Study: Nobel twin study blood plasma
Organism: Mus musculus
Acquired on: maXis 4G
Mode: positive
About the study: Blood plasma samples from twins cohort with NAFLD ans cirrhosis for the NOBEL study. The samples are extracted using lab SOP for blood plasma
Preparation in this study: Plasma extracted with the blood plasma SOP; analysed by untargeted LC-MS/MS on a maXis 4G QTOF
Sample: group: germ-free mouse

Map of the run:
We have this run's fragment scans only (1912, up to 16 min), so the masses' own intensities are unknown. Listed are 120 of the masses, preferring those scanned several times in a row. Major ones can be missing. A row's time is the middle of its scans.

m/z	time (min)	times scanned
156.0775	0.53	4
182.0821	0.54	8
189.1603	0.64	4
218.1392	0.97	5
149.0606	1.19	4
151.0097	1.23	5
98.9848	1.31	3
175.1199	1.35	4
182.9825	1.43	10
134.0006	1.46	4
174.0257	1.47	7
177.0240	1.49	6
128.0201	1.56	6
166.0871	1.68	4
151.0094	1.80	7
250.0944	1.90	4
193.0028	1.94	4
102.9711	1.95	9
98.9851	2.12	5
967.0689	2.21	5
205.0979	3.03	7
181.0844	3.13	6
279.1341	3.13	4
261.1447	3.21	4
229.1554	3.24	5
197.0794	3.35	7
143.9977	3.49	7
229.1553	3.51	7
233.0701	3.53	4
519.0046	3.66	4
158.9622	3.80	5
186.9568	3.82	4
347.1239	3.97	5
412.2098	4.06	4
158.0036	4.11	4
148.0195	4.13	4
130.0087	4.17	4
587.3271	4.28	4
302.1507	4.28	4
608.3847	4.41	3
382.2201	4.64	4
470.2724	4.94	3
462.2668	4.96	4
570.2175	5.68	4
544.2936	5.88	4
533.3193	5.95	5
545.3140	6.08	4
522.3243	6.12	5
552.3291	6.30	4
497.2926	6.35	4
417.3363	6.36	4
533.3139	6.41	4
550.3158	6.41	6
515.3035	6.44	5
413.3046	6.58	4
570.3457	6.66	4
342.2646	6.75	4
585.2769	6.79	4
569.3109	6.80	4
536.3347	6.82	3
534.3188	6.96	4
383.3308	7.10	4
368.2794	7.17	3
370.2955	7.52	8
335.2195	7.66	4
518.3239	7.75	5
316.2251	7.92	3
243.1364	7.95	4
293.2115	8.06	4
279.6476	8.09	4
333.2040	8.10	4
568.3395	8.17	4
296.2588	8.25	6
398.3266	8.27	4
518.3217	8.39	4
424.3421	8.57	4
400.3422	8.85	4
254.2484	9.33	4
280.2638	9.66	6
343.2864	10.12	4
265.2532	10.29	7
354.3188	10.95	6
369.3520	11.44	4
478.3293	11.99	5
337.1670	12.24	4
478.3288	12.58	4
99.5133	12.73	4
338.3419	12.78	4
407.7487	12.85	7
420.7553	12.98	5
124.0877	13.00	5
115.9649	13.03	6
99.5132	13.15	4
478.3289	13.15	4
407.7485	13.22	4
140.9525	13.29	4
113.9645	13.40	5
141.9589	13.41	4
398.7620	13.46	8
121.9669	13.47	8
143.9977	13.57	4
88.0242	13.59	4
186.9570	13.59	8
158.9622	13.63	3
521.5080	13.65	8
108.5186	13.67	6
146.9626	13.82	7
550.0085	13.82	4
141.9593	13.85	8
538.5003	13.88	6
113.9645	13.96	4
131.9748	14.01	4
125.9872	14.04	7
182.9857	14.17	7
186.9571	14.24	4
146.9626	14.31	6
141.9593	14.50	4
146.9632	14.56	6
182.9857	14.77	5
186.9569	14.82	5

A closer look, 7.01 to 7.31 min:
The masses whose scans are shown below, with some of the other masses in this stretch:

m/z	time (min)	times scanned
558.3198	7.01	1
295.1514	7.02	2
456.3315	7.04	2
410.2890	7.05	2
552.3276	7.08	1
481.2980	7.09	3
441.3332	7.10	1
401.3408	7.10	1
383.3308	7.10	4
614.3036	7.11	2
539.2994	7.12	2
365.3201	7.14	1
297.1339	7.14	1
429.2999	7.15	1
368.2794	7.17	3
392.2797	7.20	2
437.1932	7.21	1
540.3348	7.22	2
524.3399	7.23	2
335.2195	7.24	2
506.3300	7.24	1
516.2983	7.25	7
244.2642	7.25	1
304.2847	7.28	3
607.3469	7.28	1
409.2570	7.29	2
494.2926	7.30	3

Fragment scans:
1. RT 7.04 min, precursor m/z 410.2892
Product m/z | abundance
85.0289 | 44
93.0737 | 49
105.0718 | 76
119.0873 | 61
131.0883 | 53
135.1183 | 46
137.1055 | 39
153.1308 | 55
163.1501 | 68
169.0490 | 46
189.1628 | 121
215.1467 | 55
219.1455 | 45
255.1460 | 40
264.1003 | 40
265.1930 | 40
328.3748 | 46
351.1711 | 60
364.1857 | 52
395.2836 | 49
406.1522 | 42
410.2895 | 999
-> Tentative composition C23H40NO5+.

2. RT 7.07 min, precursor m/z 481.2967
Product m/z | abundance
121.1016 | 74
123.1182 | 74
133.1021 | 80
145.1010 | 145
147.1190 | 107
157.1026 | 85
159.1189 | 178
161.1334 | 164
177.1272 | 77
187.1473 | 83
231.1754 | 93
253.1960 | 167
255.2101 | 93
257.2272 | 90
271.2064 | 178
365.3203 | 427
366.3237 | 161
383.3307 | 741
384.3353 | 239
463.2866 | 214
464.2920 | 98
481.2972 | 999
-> Ion C27H45O5S+, likely [M+H-2H2O]+ of C27H48O7S; structure open. Estimated probability 0.77. Class: Steroids and steroid derivatives. This scan alone may not settle the call.
Fragment ions:
m/z 481.2972 C27H45O5S+ precursor
m/z 383.3307 C27H43O+ (H2O4S lost)
m/z 271.2064 C19H27O+
m/z 257.2272 C19H29+
m/z 253.1960 C19H25+
m/z 231.1754 C16H23O+
m/z 161.1334 C12H17+
m/z 157.1026 C12H13+
m/z 145.1010 C11H13+
m/z 133.1021 C10H13+
m/z 123.1182 C9H15+
m/z 121.1016 C9H13+

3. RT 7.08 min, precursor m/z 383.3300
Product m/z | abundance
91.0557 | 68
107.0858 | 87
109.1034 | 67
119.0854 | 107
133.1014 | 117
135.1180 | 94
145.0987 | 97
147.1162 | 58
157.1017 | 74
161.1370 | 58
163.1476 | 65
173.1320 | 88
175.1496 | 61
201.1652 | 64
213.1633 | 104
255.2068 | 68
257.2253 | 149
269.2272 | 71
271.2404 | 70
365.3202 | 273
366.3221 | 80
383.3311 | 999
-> The ion is C27H43O+. Possibly formed in the source.

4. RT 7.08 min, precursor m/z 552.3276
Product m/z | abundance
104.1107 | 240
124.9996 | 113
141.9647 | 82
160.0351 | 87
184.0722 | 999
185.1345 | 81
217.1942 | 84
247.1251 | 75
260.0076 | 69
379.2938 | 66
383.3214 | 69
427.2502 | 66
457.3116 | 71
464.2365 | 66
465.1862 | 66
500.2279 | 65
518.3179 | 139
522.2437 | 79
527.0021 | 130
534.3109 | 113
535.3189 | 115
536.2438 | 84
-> Tentative composition C26H51NO9P+.

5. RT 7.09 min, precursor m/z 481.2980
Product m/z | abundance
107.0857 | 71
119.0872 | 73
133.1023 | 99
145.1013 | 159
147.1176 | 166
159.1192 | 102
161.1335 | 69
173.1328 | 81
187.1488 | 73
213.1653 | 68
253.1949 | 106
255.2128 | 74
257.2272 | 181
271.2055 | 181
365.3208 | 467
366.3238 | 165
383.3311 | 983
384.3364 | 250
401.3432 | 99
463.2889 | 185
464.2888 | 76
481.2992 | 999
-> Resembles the [M+H-2H2O]+ spectrum of a known compound (CC(CCCC(C)(O)COS(=O)(=O)O)C1CCC2C3C(O)CC4CC(O)CCC4(C)C3CC(O)C12C, m/z 497.2931); the precursor differs by -O. Ion formula C27H45O5S+. The link is tentative.
Fragment ions:
m/z 481.2992 C27H45O5S+ precursor
m/z 463.2889 C27H43O4S+ (H2O lost)
m/z 401.3432 C27H45O2+ (SO3 lost)
m/z 383.3311 C27H43O+ (H2O4S lost)
m/z 257.2272 C19H29+
m/z 255.2128 C19H27+
m/z 253.1949 C19H25+
m/z 213.1653 C16H21+
m/z 187.1488 C14H19+
m/z 173.1328 C13H17+
m/z 161.1335 C12H17+
m/z 147.1176 C11H15+
m/z 145.1013 C11H13+
m/z 133.1023 C10H13+
m/z 107.0857 C8H11+

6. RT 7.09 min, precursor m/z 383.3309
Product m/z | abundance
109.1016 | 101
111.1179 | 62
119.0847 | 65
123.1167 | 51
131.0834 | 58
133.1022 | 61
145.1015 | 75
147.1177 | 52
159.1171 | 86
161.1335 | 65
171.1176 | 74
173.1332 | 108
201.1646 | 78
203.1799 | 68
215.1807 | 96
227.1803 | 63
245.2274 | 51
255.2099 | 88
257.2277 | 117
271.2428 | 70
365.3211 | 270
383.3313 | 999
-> The ion is C27H43O+. Estimated probability 1.00. Class: Steroids and steroid derivatives. Possibly formed in the source.
Fragment ions:
m/z 383.3313 C27H43O+ precursor
m/z 365.3211 C27H41+ (H2O lost)
m/z 271.2428 C20H31+
m/z 257.2277 C19H29+
m/z 245.2274 C18H29+
m/z 227.1803 C17H23+
m/z 215.1807 C16H23+
m/z 203.1799 C15H23+
m/z 201.1646 C15H21+
m/z 173.1332 C13H17+
m/z 171.1176 C13H15+
m/z 161.1335 C12H17+
m/z 159.1171 C12H15+
m/z 147.1177 C11H15+
m/z 145.1015 C11H13+
m/z 133.1022 C10H13+
m/z 123.1167 C9H15+
m/z 111.1179 C8H15+
m/z 109.1016 C8H13+

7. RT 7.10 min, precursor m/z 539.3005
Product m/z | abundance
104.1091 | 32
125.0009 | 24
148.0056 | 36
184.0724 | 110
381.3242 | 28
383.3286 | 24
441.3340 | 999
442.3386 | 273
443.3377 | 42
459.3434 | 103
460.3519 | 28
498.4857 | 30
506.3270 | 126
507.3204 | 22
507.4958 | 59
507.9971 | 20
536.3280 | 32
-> Tentative composition C27H48NaO7S+. This scan alone may not settle the call. Estimated probability 0.82.
Fragment ions:
m/z 441.3340 C27H46NaO3+ (H2O4S lost)

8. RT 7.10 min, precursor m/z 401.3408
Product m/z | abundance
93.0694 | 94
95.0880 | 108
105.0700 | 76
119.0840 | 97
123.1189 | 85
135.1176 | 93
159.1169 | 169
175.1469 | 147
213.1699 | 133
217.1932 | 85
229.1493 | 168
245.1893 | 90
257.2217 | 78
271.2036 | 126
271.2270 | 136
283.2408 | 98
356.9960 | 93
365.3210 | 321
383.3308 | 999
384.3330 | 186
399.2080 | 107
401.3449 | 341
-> The ion is C27H45O2+. Estimated probability 0.99.
Candidates for C27H44O2 [M+H]+, with the chance of each:
alfacalcidol, C=C1C(=CC=C2CCCC3(C)C2CCC3C(C)CCCC(C)C)CC(O)CC1O 0.25
cholesta-5,7-dien-3beta,25-diol, CC(CCCC(C)(C)O)C1CCC2C3=CC=C4CC(O)CCC4(C)C3CCC21C 0.21
3beta-hydroxy-5-cholesten-26-al, CC(C=O)CCCC(C)C1CCC2C3CC=C4CC(O)CCC4(C)C3CCC12C 0.07
other 0.47
Fragment ions:
m/z 401.3449 C27H45O2+ precursor
m/z 383.3308 C27H43O+ (H2O lost)
m/z 365.3210 C27H41+ (2 H2O lost)
m/z 159.1169 C12H15+
m/z 135.1176 C10H15+
m/z 105.0700 C8H9+
m/z 93.0694 C7H9+

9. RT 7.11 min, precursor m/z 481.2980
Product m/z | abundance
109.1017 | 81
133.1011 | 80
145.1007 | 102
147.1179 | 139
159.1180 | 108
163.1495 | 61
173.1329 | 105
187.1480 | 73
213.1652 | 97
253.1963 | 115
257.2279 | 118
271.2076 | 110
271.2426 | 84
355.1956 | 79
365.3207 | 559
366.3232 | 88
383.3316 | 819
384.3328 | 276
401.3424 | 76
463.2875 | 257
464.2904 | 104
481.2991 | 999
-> Ion C27H45O5S+, likely [M+H-2H2O]+ of C27H48O7S; structure open. Estimated probability 0.79. Class: Steroids and steroid derivatives.
Fragment ions:
m/z 481.2991 C27H45O5S+ precursor
m/z 463.2875 C27H43O4S+ (H2O lost)
m/z 401.3424 C27H45O2+ (SO3 lost)
m/z 383.3316 C27H43O+ (H2O4S lost)
m/z 355.1956 C19H31O4S+
m/z 271.2426 C20H31+
m/z 271.2076 C19H27O+
m/z 257.2279 C19H29+
m/z 253.1963 C19H25+
m/z 213.1652 C16H21+
m/z 187.1480 C14H19+
m/z 173.1329 C13H17+
m/z 163.1495 C12H19+
m/z 159.1180 C12H15+
m/z 147.1179 C11H15+
m/z 133.1011 C10H13+
m/z 109.1017 C8H13+

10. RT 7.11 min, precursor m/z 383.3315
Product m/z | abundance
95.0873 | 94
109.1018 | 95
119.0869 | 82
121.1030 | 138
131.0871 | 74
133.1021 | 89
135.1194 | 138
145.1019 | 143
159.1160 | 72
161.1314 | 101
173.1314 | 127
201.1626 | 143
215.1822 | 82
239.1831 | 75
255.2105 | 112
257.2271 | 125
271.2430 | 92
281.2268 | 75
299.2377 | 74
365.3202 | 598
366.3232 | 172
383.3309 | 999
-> The ion is C27H43O+. Estimated probability 1.00. Class: Steroids and steroid derivatives. Possibly formed in the source.
Fragment ions:
m/z 383.3309 C27H43O+ precursor
m/z 365.3202 C27H41+ (H2O lost)
m/z 299.2377 C21H31O+ (C6H12 lost)
m/z 281.2268 C21H29+
m/z 271.2430 C20H31+
m/z 257.2271 C19H29+
m/z 255.2105 C19H27+
m/z 145.1019 C11H13+
m/z 133.1021 C10H13+
m/z 131.0871 C10H11+
m/z 119.0869 C9H11+
m/z 109.1018 C8H13+

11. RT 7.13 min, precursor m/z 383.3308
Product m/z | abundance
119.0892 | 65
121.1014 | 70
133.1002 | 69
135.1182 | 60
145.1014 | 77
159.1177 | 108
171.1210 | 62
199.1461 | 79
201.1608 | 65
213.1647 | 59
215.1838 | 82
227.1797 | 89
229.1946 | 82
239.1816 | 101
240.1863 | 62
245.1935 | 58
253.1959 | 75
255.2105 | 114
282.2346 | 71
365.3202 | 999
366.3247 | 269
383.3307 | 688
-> The ion is C27H43O+. Estimated probability 1.00. Class: Steroids and steroid derivatives. Possibly formed in the source.
Fragment ions:
m/z 383.3307 C27H43O+ precursor
m/z 365.3202 C27H41+ (H2O lost)
m/z 255.2105 C19H27+
m/z 253.1959 C19H25+
m/z 239.1816 C18H23+
m/z 227.1797 C17H23+
m/z 213.1647 C16H21+
m/z 159.1177 C12H15+
m/z 145.1014 C11H13+
m/z 135.1182 C10H15+
m/z 121.1014 C9H13+

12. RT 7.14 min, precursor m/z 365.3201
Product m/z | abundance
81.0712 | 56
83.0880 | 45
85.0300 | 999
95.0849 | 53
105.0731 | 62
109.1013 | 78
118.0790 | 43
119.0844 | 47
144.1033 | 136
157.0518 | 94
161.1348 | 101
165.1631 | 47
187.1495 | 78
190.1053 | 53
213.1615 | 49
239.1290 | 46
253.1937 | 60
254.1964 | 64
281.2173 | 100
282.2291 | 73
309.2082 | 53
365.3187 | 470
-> Tentative composition C27H41+. This scan alone may not settle the call. Much of the strong signal is not assigned to this ion.

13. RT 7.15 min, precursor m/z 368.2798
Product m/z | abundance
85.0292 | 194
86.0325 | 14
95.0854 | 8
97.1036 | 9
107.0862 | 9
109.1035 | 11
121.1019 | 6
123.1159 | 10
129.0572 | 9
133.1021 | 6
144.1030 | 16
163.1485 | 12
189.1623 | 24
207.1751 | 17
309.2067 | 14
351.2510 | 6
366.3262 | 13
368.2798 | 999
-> acylcarnitine; CAR 14:2; C21H37NO4; [M+H]+.
Fragment ions:
m/z 368.2798 C21H38NO4+ precursor
m/z 309.2067 C18H29O4+ (C3H9N lost)
m/z 207.1751 C14H23O+
m/z 163.1485 C12H19+
m/z 144.1030 C7H14NO2+
m/z 107.0862 C8H11+
m/z 95.0854 C7H11+
m/z 85.0292 C4H5O2+

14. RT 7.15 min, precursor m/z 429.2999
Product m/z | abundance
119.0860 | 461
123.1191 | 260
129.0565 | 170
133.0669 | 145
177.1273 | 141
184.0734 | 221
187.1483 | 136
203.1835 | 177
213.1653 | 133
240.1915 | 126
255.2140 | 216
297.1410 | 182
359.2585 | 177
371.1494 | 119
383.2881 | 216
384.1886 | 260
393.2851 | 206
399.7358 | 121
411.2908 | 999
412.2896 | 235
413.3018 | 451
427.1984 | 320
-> The ion is C27H41O4+.

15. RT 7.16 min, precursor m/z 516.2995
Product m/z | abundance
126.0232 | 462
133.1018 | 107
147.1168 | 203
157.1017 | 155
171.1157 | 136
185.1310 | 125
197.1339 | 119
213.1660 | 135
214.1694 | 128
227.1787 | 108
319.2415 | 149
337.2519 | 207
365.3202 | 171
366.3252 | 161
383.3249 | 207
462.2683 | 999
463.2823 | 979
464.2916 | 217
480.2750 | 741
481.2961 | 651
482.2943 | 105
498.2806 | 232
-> Ion C26H46NO7S+, likely [M+H]+ of C26H45NO7S; structure open.

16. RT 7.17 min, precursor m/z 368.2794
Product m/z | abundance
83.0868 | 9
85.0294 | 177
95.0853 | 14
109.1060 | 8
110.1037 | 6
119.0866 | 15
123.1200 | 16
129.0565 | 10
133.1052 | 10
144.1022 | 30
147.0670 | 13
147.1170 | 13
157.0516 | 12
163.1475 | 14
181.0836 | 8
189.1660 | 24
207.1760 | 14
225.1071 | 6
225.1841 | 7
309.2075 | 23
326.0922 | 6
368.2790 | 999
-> Lipid: CAR 14:2 (C21H37NO4, [M+H]+).
Fragment ions:
m/z 368.2790 C21H38NO4+ precursor
m/z 309.2075 C18H29O4+ (C3H9N lost)
m/z 207.1760 C14H23O+
m/z 147.1170 C11H15+
m/z 144.1022 C7H14NO2+
m/z 119.0866 C9H11+
m/z 95.0853 C7H11+
m/z 85.0294 C4H5O2+
m/z 83.0868 C6H11+

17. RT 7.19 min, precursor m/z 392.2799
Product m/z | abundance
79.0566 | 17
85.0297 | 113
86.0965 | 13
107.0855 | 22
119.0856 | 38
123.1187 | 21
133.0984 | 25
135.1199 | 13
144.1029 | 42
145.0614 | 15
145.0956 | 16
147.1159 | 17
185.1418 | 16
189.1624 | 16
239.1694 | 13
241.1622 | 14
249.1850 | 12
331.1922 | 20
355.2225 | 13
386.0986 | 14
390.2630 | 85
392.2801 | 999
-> Ion C23H38NO4+, likely [M+H]+ of C23H37NO4; structure open.

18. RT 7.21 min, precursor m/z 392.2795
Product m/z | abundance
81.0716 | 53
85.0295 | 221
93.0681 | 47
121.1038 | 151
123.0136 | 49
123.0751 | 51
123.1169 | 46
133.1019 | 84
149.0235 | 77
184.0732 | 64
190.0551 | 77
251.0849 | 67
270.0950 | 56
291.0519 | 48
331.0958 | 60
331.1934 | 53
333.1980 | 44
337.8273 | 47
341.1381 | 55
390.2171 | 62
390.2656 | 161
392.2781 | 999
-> Low-mass fragments fit 133.1019 C10H13+, 123.1169 C9H15+, 85.0295 C4H5O2+. No formula scored well. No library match.

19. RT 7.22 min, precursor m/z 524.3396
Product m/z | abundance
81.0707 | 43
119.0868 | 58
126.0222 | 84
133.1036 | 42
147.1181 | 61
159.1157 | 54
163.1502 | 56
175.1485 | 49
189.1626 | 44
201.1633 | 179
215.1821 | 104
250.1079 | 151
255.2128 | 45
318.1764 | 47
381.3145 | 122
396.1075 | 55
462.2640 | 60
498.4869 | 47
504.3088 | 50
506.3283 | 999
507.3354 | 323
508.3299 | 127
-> Ion C29H50NO5S+, likely [M+H]+ of C29H49NO5S; structure open.

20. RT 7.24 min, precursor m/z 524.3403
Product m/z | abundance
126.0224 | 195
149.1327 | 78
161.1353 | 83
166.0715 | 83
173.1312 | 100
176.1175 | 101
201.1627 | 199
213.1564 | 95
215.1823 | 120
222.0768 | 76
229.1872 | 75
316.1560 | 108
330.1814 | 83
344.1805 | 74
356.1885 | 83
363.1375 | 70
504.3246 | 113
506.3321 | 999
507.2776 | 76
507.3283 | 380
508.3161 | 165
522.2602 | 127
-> The ion is C29H50NO5S+.

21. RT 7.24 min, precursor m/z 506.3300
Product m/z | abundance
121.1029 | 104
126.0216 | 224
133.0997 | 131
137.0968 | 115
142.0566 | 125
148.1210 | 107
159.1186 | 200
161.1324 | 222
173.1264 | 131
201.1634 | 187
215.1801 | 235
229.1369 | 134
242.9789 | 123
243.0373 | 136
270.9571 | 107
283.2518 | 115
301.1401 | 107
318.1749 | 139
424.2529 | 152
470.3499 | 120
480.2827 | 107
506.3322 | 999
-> Tentative composition C29H48NO4S+. This scan alone may not settle the call.

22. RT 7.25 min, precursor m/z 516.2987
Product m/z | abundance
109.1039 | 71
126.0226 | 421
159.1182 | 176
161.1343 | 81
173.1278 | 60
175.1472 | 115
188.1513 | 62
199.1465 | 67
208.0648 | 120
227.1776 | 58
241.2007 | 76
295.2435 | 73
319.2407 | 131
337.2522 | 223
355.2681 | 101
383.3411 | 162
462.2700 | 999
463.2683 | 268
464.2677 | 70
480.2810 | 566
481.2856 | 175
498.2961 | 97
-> Likely taurohyocholic acid, CC(CCC(=O)NCCS(=O)(=O)O)C1CCC2C3C(O)C(O)C4CC(O)CCC4(C)C3CCC12C or a close isomer (C26H45NO7S, [M+H]+). Estimated probability 0.90. Class: Steroids and steroid derivatives.
Candidates for C26H45NO7S [M+H]+, with the chance of each:
taurohyocholic acid, CC(CCC(=O)NCCS(=O)(=O)O)C1CCC2C3C(O)C(O)C4CC(O)CCC4(C)C3CCC12C 0.36
CC(CCC(=O)NCCS(=O)(=O)O)C1CCC2C3CC(O)C4CC(O)CCC4(C)C3CC(O)C12C 0.07
CC(CCC(=O)NCCS(=O)(=O)O)C1CCC2C3(O)CCC4CC(O)CCC4(C)C3CC(O)C12C 0.05
other 0.52
Fragment ions:
m/z 480.2810 C26H42NO5S+ (2 H2O lost)
m/z 464.2677 C22H42NO7S+ (C4H4 lost)
m/z 462.2700 C26H40NO4S+ (3 H2O lost)
m/z 355.2681 C21H39O2S+
m/z 337.2522 C24H33O+
m/z 241.2007 C15H29S+
m/z 208.0648 C7H14NO4S+
m/z 159.1182 C12H15+
m/z 126.0226 C2H8NO3S+

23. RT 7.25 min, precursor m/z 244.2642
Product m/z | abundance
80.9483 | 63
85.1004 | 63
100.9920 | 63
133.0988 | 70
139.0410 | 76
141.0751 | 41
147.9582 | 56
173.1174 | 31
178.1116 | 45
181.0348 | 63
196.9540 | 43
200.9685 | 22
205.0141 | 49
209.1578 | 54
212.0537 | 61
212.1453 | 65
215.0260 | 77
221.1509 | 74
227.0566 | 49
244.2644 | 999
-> Tentative composition C15H34NO+. This scan alone may not settle the call.

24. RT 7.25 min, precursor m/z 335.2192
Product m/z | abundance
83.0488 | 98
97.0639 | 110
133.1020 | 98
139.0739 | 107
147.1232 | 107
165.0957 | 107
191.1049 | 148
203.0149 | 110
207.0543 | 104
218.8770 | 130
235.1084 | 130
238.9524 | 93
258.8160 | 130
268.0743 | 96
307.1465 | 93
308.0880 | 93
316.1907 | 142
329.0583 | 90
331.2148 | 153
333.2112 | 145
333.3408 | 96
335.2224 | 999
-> Tentative composition C18H32NaO4+. This scan alone may not settle the call.

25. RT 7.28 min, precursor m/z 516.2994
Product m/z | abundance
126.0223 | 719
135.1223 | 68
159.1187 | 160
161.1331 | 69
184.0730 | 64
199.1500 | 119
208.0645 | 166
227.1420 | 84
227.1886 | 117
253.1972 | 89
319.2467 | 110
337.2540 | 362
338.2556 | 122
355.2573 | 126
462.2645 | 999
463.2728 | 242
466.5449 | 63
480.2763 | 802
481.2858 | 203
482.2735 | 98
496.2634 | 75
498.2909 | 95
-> [M+H]+ of C26H45NO7S: taurohyocholic acid, CC(CCC(=O)NCCS(=O)(=O)O)C1CCC2C3C(O)C(O)C4CC(O)CCC4(C)C3CCC12C, or an isomer much like it. Estimated probability 0.91. Class: Steroids and steroid derivatives.
Candidates for C26H45NO7S [M+H]+, with the chance of each:
taurohyocholic acid, CC(CCC(=O)NCCS(=O)(=O)O)C1CCC2C3C(O)C(O)C4CC(O)CCC4(C)C3CCC12C 0.37
CC(CCC(=O)NCCS(=O)(=O)O)C1CCC2C3CC(O)C4CC(O)CCC4(C)C3CC(O)C12C 0.07
CC(CCC(=O)NCCS(=O)(=O)O)C1CCC2C3(O)CCC4CC(O)CCC4(C)C3CC(O)C12C 0.05
other 0.51
Fragment ions:
m/z 498.2909 C26H44NO6S+ (H2O lost)
m/z 481.2858 C26H43NO5S+•
m/z 463.2728 C23H43O7S+ (C3H3N lost)
m/z 337.2540 C24H33O+
m/z 319.2467 C21H35S+
m/z 253.1972 C19H25+
m/z 208.0645 C7H14NO4S+
m/z 199.1500 C15H19+
m/z 161.1331 C12H17+
m/z 126.0223 C2H8NO3S+

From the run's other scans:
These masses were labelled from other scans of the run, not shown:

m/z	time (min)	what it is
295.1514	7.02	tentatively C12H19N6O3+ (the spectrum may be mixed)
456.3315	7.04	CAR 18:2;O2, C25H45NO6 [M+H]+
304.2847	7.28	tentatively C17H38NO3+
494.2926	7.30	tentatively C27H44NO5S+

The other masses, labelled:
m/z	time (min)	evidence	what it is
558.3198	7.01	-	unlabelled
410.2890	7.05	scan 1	tentatively C23H40NO5+
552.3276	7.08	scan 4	tentatively C26H51NO9P+
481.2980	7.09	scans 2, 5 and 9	probably C27H48O7S [M+H-2H2O]+
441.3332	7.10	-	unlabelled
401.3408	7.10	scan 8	C27H45O2+
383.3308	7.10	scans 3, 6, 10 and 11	probably C27H43O+
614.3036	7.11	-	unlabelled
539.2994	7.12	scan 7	tentatively C27H48NaO7S+
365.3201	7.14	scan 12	tentatively C27H41+ (the spectrum may be mixed)
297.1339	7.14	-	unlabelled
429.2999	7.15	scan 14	probably C27H41O4+
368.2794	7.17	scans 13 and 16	CAR 14:2, C21H37NO4 [M+H]+
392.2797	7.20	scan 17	probably C23H37NO4 [M+H]+
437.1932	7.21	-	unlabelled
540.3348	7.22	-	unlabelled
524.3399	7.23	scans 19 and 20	probably C29H49NO5S [M+H]+
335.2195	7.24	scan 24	tentatively C18H32NaO4+
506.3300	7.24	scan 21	tentatively C29H48NO4S+
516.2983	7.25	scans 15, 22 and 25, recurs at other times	likely taurohyocholic acid or an isomer, C26H45NO7S [M+H]+ (perhaps background, or a peak's tail)
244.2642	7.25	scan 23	tentatively C15H34NO+
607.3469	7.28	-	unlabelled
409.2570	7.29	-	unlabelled